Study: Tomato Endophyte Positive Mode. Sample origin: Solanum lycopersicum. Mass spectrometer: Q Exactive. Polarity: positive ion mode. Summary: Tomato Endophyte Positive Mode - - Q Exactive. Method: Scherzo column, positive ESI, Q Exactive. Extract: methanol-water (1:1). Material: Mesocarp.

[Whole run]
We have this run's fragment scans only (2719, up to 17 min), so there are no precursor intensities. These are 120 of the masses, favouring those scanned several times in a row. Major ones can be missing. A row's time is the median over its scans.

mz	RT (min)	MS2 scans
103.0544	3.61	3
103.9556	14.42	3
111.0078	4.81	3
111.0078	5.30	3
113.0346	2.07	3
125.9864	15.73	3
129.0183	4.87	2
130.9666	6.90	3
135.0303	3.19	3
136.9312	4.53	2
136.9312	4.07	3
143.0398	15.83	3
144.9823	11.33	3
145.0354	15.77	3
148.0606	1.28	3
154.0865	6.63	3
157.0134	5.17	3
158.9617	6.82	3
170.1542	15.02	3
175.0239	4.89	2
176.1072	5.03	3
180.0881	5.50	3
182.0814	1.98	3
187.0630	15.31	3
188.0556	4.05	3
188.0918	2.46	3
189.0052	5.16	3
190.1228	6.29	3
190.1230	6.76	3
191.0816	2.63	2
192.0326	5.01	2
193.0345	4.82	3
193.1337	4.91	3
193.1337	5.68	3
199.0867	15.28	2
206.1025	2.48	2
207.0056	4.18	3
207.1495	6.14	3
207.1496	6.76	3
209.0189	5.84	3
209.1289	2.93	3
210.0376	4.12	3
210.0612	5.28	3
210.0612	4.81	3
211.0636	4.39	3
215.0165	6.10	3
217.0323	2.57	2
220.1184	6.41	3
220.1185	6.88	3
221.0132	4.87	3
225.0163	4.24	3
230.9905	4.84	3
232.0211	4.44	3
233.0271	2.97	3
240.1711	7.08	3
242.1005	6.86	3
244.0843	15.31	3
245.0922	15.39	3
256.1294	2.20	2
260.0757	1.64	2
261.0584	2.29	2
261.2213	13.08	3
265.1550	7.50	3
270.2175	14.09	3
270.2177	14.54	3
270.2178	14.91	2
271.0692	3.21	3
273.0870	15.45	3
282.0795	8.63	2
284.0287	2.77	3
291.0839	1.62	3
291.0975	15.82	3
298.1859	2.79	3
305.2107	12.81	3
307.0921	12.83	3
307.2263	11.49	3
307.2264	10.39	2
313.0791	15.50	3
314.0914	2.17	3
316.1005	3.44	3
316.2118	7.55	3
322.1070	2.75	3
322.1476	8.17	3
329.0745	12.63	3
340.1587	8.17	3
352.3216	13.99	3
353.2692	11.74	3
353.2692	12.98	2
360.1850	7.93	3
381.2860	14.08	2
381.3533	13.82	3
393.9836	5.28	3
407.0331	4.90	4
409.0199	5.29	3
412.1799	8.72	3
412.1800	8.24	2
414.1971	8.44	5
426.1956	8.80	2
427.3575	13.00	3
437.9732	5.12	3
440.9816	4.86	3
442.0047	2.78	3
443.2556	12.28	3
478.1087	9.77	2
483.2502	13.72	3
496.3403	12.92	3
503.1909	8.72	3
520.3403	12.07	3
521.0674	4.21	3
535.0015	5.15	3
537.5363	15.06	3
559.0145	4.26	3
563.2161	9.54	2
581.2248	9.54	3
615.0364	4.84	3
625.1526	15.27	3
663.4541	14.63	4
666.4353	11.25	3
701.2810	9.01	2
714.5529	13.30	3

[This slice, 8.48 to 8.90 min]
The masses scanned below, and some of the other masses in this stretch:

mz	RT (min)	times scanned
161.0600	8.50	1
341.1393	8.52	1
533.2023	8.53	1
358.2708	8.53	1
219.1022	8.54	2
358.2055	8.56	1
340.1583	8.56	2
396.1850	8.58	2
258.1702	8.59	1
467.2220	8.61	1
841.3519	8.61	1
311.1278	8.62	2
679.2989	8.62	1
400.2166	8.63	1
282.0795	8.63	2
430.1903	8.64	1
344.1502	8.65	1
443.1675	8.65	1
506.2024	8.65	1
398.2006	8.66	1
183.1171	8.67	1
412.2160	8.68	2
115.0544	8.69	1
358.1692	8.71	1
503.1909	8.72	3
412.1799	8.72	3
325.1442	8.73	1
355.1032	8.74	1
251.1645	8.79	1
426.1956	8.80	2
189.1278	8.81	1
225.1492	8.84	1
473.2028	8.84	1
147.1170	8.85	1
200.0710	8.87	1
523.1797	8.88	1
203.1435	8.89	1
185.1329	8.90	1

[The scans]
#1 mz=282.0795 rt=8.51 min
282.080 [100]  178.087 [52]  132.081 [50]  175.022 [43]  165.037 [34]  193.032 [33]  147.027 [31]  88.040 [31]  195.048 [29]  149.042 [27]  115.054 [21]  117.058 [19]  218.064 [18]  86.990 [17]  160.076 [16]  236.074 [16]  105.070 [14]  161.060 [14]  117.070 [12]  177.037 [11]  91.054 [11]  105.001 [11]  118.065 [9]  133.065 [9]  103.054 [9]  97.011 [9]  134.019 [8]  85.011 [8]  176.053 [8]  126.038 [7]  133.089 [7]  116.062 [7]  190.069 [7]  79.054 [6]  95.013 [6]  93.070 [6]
Ion formula probably C13H16NO4S+. Estimated probability 0.78.
Peaks: m/z 282.080 C13H16NO4S+ (precursor); m/z 236.074 C12H14NO2S+ (CH2O2 lost); m/z 218.064 C12H12NOS+ (CH2O2 + H2O lost); m/z 195.048 C10H11O2S+ (C3H5NO2 lost); m/z 193.032 C10H9O2S+ (C3H7NO2 lost); m/z 190.069 C11H12NS+ (C2H4O4 lost); m/z 178.087 C10H12NO2+; m/z 177.037 C10H9OS+; m/z 176.053 C10H10NS+; m/z 175.022 C10H7OS+; m/z 165.037 C9H9OS+; m/z 161.060 C10H9O2+; m/z 160.076 C10H10NO+; m/z 149.042 C9H9S+; m/z 147.027 C9H7S+; m/z 134.019 C8H6S+•; m/z 133.089 C9H11N+•; m/z 133.065 C9H9O+; m/z 132.081 C9H10N+; m/z 126.038 C6H8NS+; m/z 118.065 C8H8N+; m/z 117.070 C9H9+; m/z 117.058 C8H7N+•; m/z 116.062 C9H8+•; m/z 115.054 C9H7+; m/z 105.070 C8H9+; m/z 105.001 C3H5O2S+; m/z 103.054 C8H7+; m/z 97.011 C5H5S+; m/z 95.013 C5H3O2+; m/z 93.070 C7H9+; m/z 91.054 C7H7+; m/z 88.040 C3H6NO2+; m/z 86.990 C3H3OS+; m/z 85.011 C4H5S+; m/z 79.054 C6H7+

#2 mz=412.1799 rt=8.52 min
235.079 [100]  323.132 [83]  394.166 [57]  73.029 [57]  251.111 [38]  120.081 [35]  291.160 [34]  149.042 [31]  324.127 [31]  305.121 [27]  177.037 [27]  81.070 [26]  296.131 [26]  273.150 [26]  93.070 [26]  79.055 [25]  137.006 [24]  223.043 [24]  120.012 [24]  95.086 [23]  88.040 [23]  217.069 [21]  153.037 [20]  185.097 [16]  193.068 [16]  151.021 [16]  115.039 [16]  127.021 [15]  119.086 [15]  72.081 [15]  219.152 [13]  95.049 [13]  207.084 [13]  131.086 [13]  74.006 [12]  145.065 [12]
By mass alone: 131.086 C10H11+, 120.081 C8H10N+, 119.086 C9H11+, 115.039 C5H7O3+, 95.086 C7H11+, 93.070 C7H9+, 88.040 C3H6NO2+, 81.070 C6H9+, 79.055 C6H7+, 73.029 C3H5O2+, 72.081 C4H10N+.

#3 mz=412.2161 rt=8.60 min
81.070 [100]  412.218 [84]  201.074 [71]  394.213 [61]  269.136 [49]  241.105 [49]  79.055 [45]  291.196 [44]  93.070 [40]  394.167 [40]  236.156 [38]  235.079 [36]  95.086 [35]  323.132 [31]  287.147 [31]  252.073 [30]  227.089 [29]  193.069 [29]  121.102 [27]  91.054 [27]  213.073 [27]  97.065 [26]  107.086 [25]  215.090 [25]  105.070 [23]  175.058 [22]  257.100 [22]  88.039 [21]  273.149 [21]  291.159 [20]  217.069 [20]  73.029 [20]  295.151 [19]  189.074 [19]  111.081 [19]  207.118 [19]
Ion formula probably C21H34NO5S+. Estimated probability 0.57.
Peaks: m/z 412.218 C21H34NO5S+ (precursor); m/z 323.132 C17H23O4S+ (C4H11NO lost); m/z 295.151 C20H23S+; m/z 291.196 C18H27O3+; m/z 291.159 C17H23O4+; m/z 287.147 C18H23OS+; m/z 273.149 C17H21O3+; m/z 269.136 C18H21S+; m/z 236.156 C18H20+•; m/z 235.079 C13H15O2S+; m/z 217.069 C13H13OS+; m/z 215.090 C14H15S+; m/z 213.073 C14H13S+; m/z 207.118 C16H15+; m/z 201.074 C13H13S+; m/z 193.069 C11H13OS+; m/z 189.074 C12H13S+; m/z 175.058 C11H11S+; m/z 121.102 C9H13+; m/z 111.081 C7H11O+; m/z 107.086 C8H11+; m/z 105.070 C8H9+; m/z 97.065 C6H9O+; m/z 95.086 C7H11+; m/z 93.070 C7H9+; m/z 91.054 C7H7+; m/z 88.039 C3H6NO2+; m/z 81.070 C6H9+; m/z 79.055 C6H7+; m/z 73.029 C3H5O2+

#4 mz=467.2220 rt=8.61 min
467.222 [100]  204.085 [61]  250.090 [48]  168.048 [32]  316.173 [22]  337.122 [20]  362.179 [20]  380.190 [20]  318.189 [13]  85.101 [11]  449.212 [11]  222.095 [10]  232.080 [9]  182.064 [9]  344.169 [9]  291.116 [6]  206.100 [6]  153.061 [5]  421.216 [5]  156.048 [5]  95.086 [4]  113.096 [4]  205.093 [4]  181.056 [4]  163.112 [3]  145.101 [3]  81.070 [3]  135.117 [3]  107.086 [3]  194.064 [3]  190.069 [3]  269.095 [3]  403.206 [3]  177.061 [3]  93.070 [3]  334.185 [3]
Losses from the precursor: H2O to 449.212. Candidate ion formulas, none certain: C23H35N2O6S+, score 0.60. Top candidate: [M+H]+ of C23H34N2O6S. Under C23H35N2O6S+: fragments: 449.212 C23H33N2O5S+, 421.216 C22H33N2O4S+, 403.206 C22H31N2O3S+, 380.190 C20H30NO4S+, 362.179 C20H28NO3S+, 344.169 C20H26NO2S+, 337.122 C16H21N2O4S+, 334.185 C19H28NO2S+, 318.189 C19H28NOS+, 316.173 C19H26NOS+, 291.116 C15H19N2O2S+, 269.095 C12H17N2O3S+, 250.090 C13H16NO2S+, 232.080 C13H14NOS+, 222.095 C12H16NOS+, 206.100 C12H16NS+, 204.085 C12H14NS+, 194.064 C10H12NOS+, 190.069 C11H12NS+, 182.064 C9H12NOS+, 168.048 C8H10NOS+, 163.112 C11H15O+, 156.048 C7H10NOS+, 145.101 C11H13+, 135.117 C10H15+, 113.096 C7H13O+, 107.086 C8H11+, 95.086 C7H11+, 93.070 C7H9+, 85.101 C6H13+, 81.070 C6H9+.

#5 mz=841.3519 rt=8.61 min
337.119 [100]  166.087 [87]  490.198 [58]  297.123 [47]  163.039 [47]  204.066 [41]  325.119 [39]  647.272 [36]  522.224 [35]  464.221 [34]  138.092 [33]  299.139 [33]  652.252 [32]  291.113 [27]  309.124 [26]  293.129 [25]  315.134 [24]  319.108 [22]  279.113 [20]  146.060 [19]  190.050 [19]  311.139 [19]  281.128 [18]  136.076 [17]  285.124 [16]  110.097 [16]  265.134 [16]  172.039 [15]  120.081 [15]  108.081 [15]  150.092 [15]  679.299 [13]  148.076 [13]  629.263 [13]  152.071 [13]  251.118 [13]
[M+H]+ of C41H52N4O15; a weak lead is COC(=O)C1C(=O)c2c([nH]c(Cc3[nH]c(C=O)c(C)c3CCOC3OC(CO)C(O)C(O)C3O)c2C)C1c1[nH]c(CC2NC(=O)C(C(O)CO)=C2C)c(C)c1CCC(=O)O or something close to it. Estimated probability 0.55. Likely class: Tetrapyrroles and derivatives.
Peaks: m/z 679.299 C35H43N4O10+; m/z 652.252 C33H38N3O11+; m/z 522.224 C28H32N3O7+; m/z 490.198 C27H28N3O6+; m/z 337.119 C19H17N2O4+; m/z 325.119 C18H17N2O4+; m/z 319.108 C19H15N2O3+; m/z 315.134 C17H19N2O4+; m/z 311.139 C18H19N2O3+; m/z 309.124 C18H17N2O3+; m/z 299.139 C17H19N2O3+; m/z 297.123 C17H17N2O3+; m/z 293.129 C18H17N2O2+; m/z 291.113 C18H15N2O2+; m/z 285.124 C16H17N2O3+; m/z 281.128 C17H17N2O2+; m/z 279.113 C17H15N2O2+; m/z 265.134 C17H17N2O+; m/z 251.118 C16H15N2O+; m/z 204.066 C11H10NO3+; m/z 190.050 C10H8NO3+; m/z 172.039 C10H6NO2+; m/z 166.087 C9H12NO2+; m/z 163.039 C9H7O3+; m/z 152.071 C8H10NO2+; m/z 150.092 C9H12NO+; m/z 148.076 C9H10NO+; m/z 146.060 C9H8NO+; m/z 138.092 C8H12NO+; m/z 136.076 C8H10NO+; m/z 120.081 C8H10N+; m/z 110.097 C7H12N+; m/z 108.081 C7H10N+

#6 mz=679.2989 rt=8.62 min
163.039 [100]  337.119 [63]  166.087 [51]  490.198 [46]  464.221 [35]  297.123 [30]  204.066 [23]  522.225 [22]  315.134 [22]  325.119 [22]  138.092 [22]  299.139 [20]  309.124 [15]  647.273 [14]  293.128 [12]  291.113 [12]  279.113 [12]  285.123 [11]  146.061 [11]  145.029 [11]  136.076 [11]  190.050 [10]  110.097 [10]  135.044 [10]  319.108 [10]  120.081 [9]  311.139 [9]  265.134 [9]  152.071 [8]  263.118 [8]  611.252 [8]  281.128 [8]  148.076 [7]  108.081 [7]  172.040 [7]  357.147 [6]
[M+H]+ of C35H42N4O10; best candidate, uncertain: Hv-NCC-1, COC(=O)C1C(=O)c2c([nH]c(Cc3[nH]c(C=O)c(C)c3CCO)c2C)C1c1[nH]c(CC2NC(=O)C(C(O)CO)=C2C)c(C)c1CCC(=O)O. Estimated probability 0.58. Likely class: Tetrapyrroles and derivatives.
Candidates for C35H42N4O10 [M+H]+, with the chance of each: Hv-NCC-1, COC(=O)C1C(=O)c2c([nH]c(Cc3[nH]c(C=O)c(C)c3CCO)c2C)C1c1[nH]c(CC2NC(=O)C(C(O)CO)=C2C)c(C)c1CCC(=O)O 0.58; other 0.42
Peaks: m/z 647.273 C34H39N4O9+ (CH4O lost); m/z 611.252 C34H35N4O7+; m/z 522.225 C28H32N3O7+; m/z 490.198 C27H28N3O6+; m/z 337.119 C19H17N2O4+; m/z 325.119 C18H17N2O4+; m/z 315.134 C17H19N2O4+; m/z 311.139 C18H19N2O3+; m/z 309.124 C18H17N2O3+; m/z 299.139 C17H19N2O3+; m/z 297.123 C17H17N2O3+; m/z 293.128 C18H17N2O2+; m/z 291.113 C18H15N2O2+; m/z 285.123 C16H17N2O3+; m/z 281.128 C17H17N2O2+; m/z 279.113 C17H15N2O2+; m/z 265.134 C17H17N2O+; m/z 263.118 C17H15N2O+; m/z 204.066 C11H10NO3+; m/z 190.050 C10H8NO3+; m/z 172.040 C10H6NO2+; m/z 166.087 C9H12NO2+; m/z 163.039 C9H7O3+; m/z 152.071 C8H10NO2+; m/z 148.076 C9H10NO+; m/z 146.061 C9H8NO+; m/z 145.029 C9H5O2+; m/z 138.092 C8H12NO+; m/z 136.076 C8H10NO+; m/z 135.044 C8H7O2+; m/z 120.081 C8H10N+; m/z 110.097 C7H12N+; m/z 108.081 C7H10N+

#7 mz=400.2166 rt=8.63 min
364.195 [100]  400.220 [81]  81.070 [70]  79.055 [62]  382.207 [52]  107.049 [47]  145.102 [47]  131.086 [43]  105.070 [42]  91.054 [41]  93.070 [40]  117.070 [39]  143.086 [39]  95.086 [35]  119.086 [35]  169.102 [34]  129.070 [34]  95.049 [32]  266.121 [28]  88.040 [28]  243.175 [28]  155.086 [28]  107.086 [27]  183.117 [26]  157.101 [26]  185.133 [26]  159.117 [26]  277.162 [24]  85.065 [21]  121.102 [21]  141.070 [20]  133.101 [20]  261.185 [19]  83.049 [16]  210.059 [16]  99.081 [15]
Losses from the precursor: H2O to 382.207, 2 H2O to 364.195. Candidate ion formulas, none certain: C16H34NO10+, score 0.55; C20H34NO5S+, score 0.44. Under C16H34NO10+: assigned product ions: 382.207 C16H32NO9+, 364.195 C16H30NO8+, 185.133 C14H17+, 183.117 C14H15+, 169.102 C13H13+, 159.117 C12H15+, 157.101 C12H13+, 155.086 C12H11+, 145.102 C11H13+, 143.086 C11H11+, 141.070 C11H9+, 133.101 C10H13+, 131.086 C10H11+, 129.070 C10H9+, 121.102 C9H13+, 119.086 C9H11+, 117.070 C9H9+, 107.086 C8H11+, 107.049 C7H7O+, 105.070 C8H9+, 99.081 C6H11O+, 95.086 C7H11+, 95.049 C6H7O+, 93.070 C7H9+, 91.054 C7H7+, 88.040 C3H6NO2+, 85.065 C5H9O+, 83.049 C5H7O+, 81.070 C6H9+, 79.055 C6H7+.

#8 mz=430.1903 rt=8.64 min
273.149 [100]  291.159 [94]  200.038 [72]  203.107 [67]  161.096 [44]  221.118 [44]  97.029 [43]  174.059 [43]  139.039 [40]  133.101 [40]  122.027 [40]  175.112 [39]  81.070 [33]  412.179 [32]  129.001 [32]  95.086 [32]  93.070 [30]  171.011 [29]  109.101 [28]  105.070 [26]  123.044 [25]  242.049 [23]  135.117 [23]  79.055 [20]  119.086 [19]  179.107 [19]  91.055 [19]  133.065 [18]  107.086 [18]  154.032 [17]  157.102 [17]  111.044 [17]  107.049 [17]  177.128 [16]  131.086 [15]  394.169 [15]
Losses from the precursor: H2O to 412.179, 2 H2O to 394.169. Candidate ion formulas, none certain: C20H32NO7S+, score 0.87. Under C20H32NO7S+: fragment formulas: 412.179 C20H30NO6S+, 394.169 C20H28NO5S+, 291.159 C17H23O4+, 273.149 C17H21O3+, 242.049 C10H12NO4S+, 221.118 C13H17O3+, 203.107 C13H15O2+, 200.038 C8H10NO3S+, 179.107 C11H15O2+, 177.128 C12H17O+, 175.112 C12H15O+, 174.059 C7H12NO2S+, 171.011 C7H7O3S+, 161.096 C11H13O+, 157.102 C12H13+, 154.032 C7H8NOS+, 139.039 C7H7O3+, 135.117 C10H15+, 133.101 C10H13+, 133.065 C9H9O+, 131.086 C10H11+, 129.001 C5H5O2S+, 123.044 C7H7O2+, 122.027 C3H8NO2S+, 119.086 C9H11+, 111.044 C6H7O2+, 109.101 C8H13+, 107.086 C8H11+, 107.049 C7H7O+, 105.070 C8H9+, 97.029 C5H5O2+, 95.086 C7H11+, 93.070 C7H9+, 91.055 C7H7+, 81.070 C6H9+, 79.055 C6H7+.

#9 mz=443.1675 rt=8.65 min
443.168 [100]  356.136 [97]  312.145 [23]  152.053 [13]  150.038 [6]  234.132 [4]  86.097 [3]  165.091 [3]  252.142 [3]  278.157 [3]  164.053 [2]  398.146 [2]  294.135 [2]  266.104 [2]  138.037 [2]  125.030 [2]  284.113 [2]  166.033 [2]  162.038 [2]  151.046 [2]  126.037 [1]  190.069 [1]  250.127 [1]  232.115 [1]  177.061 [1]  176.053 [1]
Candidate ion formulas, none certain: C20H31N2O5S2+, score 0.32.

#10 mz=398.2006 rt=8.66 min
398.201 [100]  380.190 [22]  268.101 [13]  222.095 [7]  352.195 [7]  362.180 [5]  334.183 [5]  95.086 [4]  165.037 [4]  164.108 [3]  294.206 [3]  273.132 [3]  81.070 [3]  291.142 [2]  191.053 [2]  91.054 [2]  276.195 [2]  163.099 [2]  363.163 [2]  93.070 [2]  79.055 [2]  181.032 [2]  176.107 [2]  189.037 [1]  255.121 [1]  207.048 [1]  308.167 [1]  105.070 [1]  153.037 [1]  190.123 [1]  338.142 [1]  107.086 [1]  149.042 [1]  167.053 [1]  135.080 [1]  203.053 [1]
C20H32NO5S+; most likely C20H31NO5S as [M+H]+. No structure assigned. Estimated probability 0.82.
Peaks: m/z 398.201 C20H32NO5S+ (precursor); m/z 380.190 C20H30NO4S+ (H2O lost); m/z 363.163 C20H27O4S+ (H2O + NH3 lost); m/z 362.180 C20H28NO3S+ (2 H2O lost); m/z 352.195 C19H30NO3S+ (CH2O2 lost); m/z 338.142 C17H24NO4S+ (C3H8O lost); m/z 334.183 C19H28NO2S+ (CH2O2 + H2O lost); m/z 308.167 C17H26NO2S+ (C3H6O3 lost); m/z 294.206 C17H28NO3+; m/z 291.142 C17H23O2S+; m/z 276.195 C17H26NO2+; m/z 273.132 C17H21OS+; m/z 268.101 C13H18NO3S+; m/z 255.121 C17H19S+; m/z 222.095 C12H16NOS+; m/z 207.048 C11H11O2S+; m/z 203.053 C12H11OS+; m/z 191.053 C11H11OS+; m/z 190.123 C12H16NO+; m/z 189.037 C11H9OS+; m/z 181.032 C9H9O2S+; m/z 176.107 C11H14NO+; m/z 167.053 C9H11OS+; m/z 165.037 C9H9OS+; m/z 164.108 C10H14NO+; m/z 153.037 C8H9OS+; m/z 149.042 C9H9S+; m/z 135.080 C9H11O+; m/z 107.086 C8H11+; m/z 105.070 C8H9+; m/z 95.086 C7H11+; m/z 93.070 C7H9+; m/z 91.054 C7H7+; m/z 81.070 C6H9+; m/z 79.055 C6H7+

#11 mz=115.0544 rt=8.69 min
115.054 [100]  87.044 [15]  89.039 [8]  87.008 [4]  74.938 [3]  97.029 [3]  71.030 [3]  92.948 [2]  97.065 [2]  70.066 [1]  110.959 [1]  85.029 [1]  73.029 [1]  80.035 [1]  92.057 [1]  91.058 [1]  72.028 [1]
The ion is C9H7+. May be an in-source fragment.

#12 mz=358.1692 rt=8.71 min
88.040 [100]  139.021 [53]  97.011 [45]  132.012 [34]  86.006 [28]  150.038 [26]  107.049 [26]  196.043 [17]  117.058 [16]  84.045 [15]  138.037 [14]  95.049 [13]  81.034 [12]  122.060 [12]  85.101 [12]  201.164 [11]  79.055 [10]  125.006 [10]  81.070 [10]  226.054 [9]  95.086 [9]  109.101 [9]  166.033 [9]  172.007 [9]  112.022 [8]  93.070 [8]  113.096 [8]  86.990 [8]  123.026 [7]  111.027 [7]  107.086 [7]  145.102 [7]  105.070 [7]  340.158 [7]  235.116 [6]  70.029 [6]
Ion formula probably C17H28NO5S+. Estimated probability 0.69.
Peaks: m/z 340.158 C17H26NO4S+ (H2O lost); m/z 235.116 C14H19OS+; m/z 226.054 C10H12NO3S+; m/z 201.164 C15H21+; m/z 196.043 C9H10NO2S+; m/z 172.007 C6H6NO3S+; m/z 166.033 C8H8NOS+; m/z 150.038 C8H8NS+; m/z 145.102 C11H13+; m/z 139.021 C7H7OS+; m/z 138.037 C7H8NS+; m/z 132.012 C4H6NO2S+; m/z 125.006 C6H5OS+; m/z 123.026 C7H7S+; m/z 122.060 C7H8NO+; m/z 117.058 C8H7N+•; m/z 113.096 C7H13O+; m/z 112.022 C5H6NS+; m/z 111.027 C6H7S+; m/z 109.101 C8H13+; m/z 107.086 C8H11+; m/z 107.049 C7H7O+; m/z 105.070 C8H9+; m/z 97.011 C5H5S+; m/z 95.086 C7H11+; m/z 95.049 C6H7O+; m/z 93.070 C7H9+; m/z 88.040 C3H6NO2+; m/z 86.990 C3H3OS+; m/z 86.006 C3H4NS+; m/z 85.101 C6H13+; m/z 84.045 C4H6NO+; m/z 81.070 C6H9+; m/z 81.034 C5H5O+; m/z 79.055 C6H7+; m/z 70.029 C3H4NO+

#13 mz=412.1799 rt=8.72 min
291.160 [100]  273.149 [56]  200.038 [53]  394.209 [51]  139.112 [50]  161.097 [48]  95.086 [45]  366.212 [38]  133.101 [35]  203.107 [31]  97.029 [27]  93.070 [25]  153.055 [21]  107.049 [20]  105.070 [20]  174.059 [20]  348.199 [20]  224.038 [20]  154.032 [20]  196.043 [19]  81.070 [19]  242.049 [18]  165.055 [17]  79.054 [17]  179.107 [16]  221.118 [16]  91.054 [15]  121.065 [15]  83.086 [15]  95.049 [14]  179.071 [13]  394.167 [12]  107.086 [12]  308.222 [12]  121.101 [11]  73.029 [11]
Ion formula probably C20H30NO6S+. Estimated probability 0.70.
Peaks: m/z 394.167 C20H28NO5S+ (H2O lost); m/z 308.222 C18H30NO3+; m/z 291.160 C17H23O4+; m/z 273.149 C17H21O3+; m/z 242.049 C10H12NO4S+; m/z 224.038 C10H10NO3S+; m/z 221.118 C13H17O3+; m/z 203.107 C13H15O2+; m/z 200.038 C8H10NO3S+; m/z 196.043 C9H10NO2S+; m/z 179.107 C11H15O2+; m/z 179.071 C10H11O3+; m/z 174.059 C7H12NO2S+; m/z 165.055 C9H9O3+; m/z 161.097 C11H13O+; m/z 154.032 C7H8NOS+; m/z 153.055 C8H9O3+; m/z 139.112 C9H15O+; m/z 133.101 C10H13+; m/z 121.101 C9H13+; m/z 121.065 C8H9O+; m/z 107.086 C8H11+; m/z 107.049 C7H7O+; m/z 105.070 C8H9+; m/z 97.029 C5H5O2+; m/z 95.086 C7H11+; m/z 95.049 C6H7O+; m/z 93.070 C7H9+; m/z 91.054 C7H7+; m/z 83.086 C6H11+; m/z 81.070 C6H9+; m/z 79.054 C6H7+; m/z 73.029 C3H5O2+

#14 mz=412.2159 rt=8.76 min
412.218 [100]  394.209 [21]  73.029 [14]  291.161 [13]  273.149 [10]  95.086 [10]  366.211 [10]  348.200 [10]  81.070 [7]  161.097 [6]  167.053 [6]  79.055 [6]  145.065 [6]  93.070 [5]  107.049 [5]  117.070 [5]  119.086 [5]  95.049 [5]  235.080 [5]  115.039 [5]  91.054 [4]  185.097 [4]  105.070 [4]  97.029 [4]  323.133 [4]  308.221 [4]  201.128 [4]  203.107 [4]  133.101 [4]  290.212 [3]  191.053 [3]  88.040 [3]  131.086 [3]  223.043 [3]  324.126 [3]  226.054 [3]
Ion formula probably C21H34NO5S+. Estimated probability 0.53.
Peaks: m/z 412.218 C21H34NO5S+ (precursor); m/z 366.211 C20H32NO3S+ (CH2O2 lost); m/z 348.200 C20H30NO2S+ (CH2O2 + H2O lost); m/z 324.126 C16H22NO4S+ (C5H12O lost); m/z 323.133 C17H23O4S+ (C4H11NO lost); m/z 308.221 C18H30NO3+; m/z 291.161 C17H23O4+; m/z 290.212 C18H28NO2+; m/z 273.149 C17H21O3+; m/z 235.080 C13H15O2S+; m/z 226.054 C10H12NO3S+; m/z 223.043 C11H11O3S+; m/z 203.107 C13H15O2+; m/z 201.128 C14H17O+; m/z 191.053 C11H11OS+; m/z 185.097 C13H13O+; m/z 167.053 C9H11OS+; m/z 161.097 C11H13O+; m/z 145.065 C10H9O+; m/z 133.101 C10H13+; m/z 131.086 C10H11+; m/z 119.086 C9H11+; m/z 117.070 C9H9+; m/z 115.039 C5H7O3+; m/z 107.049 C7H7O+; m/z 105.070 C8H9+; m/z 97.029 C5H5O2+; m/z 95.086 C7H11+; m/z 95.049 C6H7O+; m/z 93.070 C7H9+; m/z 91.054 C7H7+; m/z 88.040 C3H6NO2+; m/z 81.070 C6H9+; m/z 79.055 C6H7+; m/z 73.029 C3H5O2+

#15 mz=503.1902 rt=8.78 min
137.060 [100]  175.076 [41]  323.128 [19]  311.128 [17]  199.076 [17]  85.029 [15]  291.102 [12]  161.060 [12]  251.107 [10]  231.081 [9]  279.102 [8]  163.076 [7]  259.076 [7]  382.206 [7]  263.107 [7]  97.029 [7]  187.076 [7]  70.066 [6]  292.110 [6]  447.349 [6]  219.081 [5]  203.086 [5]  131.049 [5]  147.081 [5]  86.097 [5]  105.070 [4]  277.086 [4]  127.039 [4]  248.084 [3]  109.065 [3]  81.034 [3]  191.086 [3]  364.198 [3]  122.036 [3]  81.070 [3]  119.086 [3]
The ion is C26H31O10+. Estimated probability 1.00.
Peaks: m/z 323.128 C20H19O4+; m/z 311.128 C19H19O4+; m/z 291.102 C19H15O3+; m/z 279.102 C18H15O3+; m/z 263.107 C18H15O2+; m/z 259.076 C18H11O2+; m/z 251.107 C17H15O2+; m/z 231.081 C17H11O+; m/z 219.081 C16H11O+; m/z 203.086 C16H11+; m/z 199.076 C13H11O2+; m/z 187.076 C12H11O2+; m/z 175.076 C11H11O2+; m/z 163.076 C10H11O2+; m/z 161.060 C10H9O2+; m/z 147.081 C10H11O+; m/z 137.060 C8H9O2+; m/z 131.049 C9H7O+; m/z 97.029 C5H5O2+; m/z 85.029 C4H5O2+

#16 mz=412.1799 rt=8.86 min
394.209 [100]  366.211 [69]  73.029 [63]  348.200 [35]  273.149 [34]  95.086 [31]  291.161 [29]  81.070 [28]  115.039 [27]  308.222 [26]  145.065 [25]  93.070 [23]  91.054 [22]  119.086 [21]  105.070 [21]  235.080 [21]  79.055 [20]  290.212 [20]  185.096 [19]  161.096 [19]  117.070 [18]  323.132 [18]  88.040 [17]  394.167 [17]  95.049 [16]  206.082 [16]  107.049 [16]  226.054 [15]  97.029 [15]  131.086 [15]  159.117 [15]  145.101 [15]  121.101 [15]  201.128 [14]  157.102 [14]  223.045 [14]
By mass alone: 159.117 C12H15+, 157.102 C12H13+, 145.101 C11H13+, 131.086 C10H11+, 121.101 C9H13+, 119.086 C9H11+, 117.070 C9H9+, 115.039 C5H7O3+, 107.049 C7H7O+, 105.070 C8H9+, 97.029 C5H5O2+, 95.086 C7H11+, 93.070 C7H9+, 91.054 C7H7+, 88.040 C3H6NO2+, 81.070 C6H9+, 79.055 C6H7+, 73.029 C3H5O2+.

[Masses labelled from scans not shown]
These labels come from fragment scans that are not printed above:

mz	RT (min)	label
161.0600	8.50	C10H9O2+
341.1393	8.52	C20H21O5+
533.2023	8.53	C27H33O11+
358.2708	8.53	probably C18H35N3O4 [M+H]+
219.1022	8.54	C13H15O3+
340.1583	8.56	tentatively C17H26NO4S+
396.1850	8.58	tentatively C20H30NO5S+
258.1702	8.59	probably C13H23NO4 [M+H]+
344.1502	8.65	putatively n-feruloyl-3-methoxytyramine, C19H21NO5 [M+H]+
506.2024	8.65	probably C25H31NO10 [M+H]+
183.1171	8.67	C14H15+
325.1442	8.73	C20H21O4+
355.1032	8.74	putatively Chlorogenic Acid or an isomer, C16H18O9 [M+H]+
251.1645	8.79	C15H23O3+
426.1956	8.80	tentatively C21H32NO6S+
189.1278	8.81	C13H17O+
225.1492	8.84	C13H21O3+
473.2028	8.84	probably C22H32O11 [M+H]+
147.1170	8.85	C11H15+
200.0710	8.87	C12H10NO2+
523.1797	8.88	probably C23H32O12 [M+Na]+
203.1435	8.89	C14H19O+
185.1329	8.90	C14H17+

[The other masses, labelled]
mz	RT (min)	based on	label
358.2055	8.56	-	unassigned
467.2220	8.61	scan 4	unassigned
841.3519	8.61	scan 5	tentatively COC(=O)C1C(=O)c2c([nH]c(Cc3[nH]c(C=O)c(C)c3CCOC3OC(CO)C(O)C(O)C3O)c2C)C1c1[nH]c(CC2NC(=O)C(C(O)CO)=C2C)c(C)c1CCC(=O)O or an isomer, C41H52N4O15 [M+H]+
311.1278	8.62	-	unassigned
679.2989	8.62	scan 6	tentatively Hv-NCC-1, C35H42N4O10 [M+H]+
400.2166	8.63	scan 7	unassigned
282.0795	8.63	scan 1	tentatively C13H16NO4S+
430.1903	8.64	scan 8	unassigned
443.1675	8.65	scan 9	unassigned
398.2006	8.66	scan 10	probably C20H31NO5S [M+H]+
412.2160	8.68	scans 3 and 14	tentatively C21H34NO5S+
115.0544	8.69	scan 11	probably C9H7+
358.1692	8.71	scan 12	tentatively C17H28NO5S+
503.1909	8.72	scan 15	C26H31O10+
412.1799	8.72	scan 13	tentatively C20H30NO6S+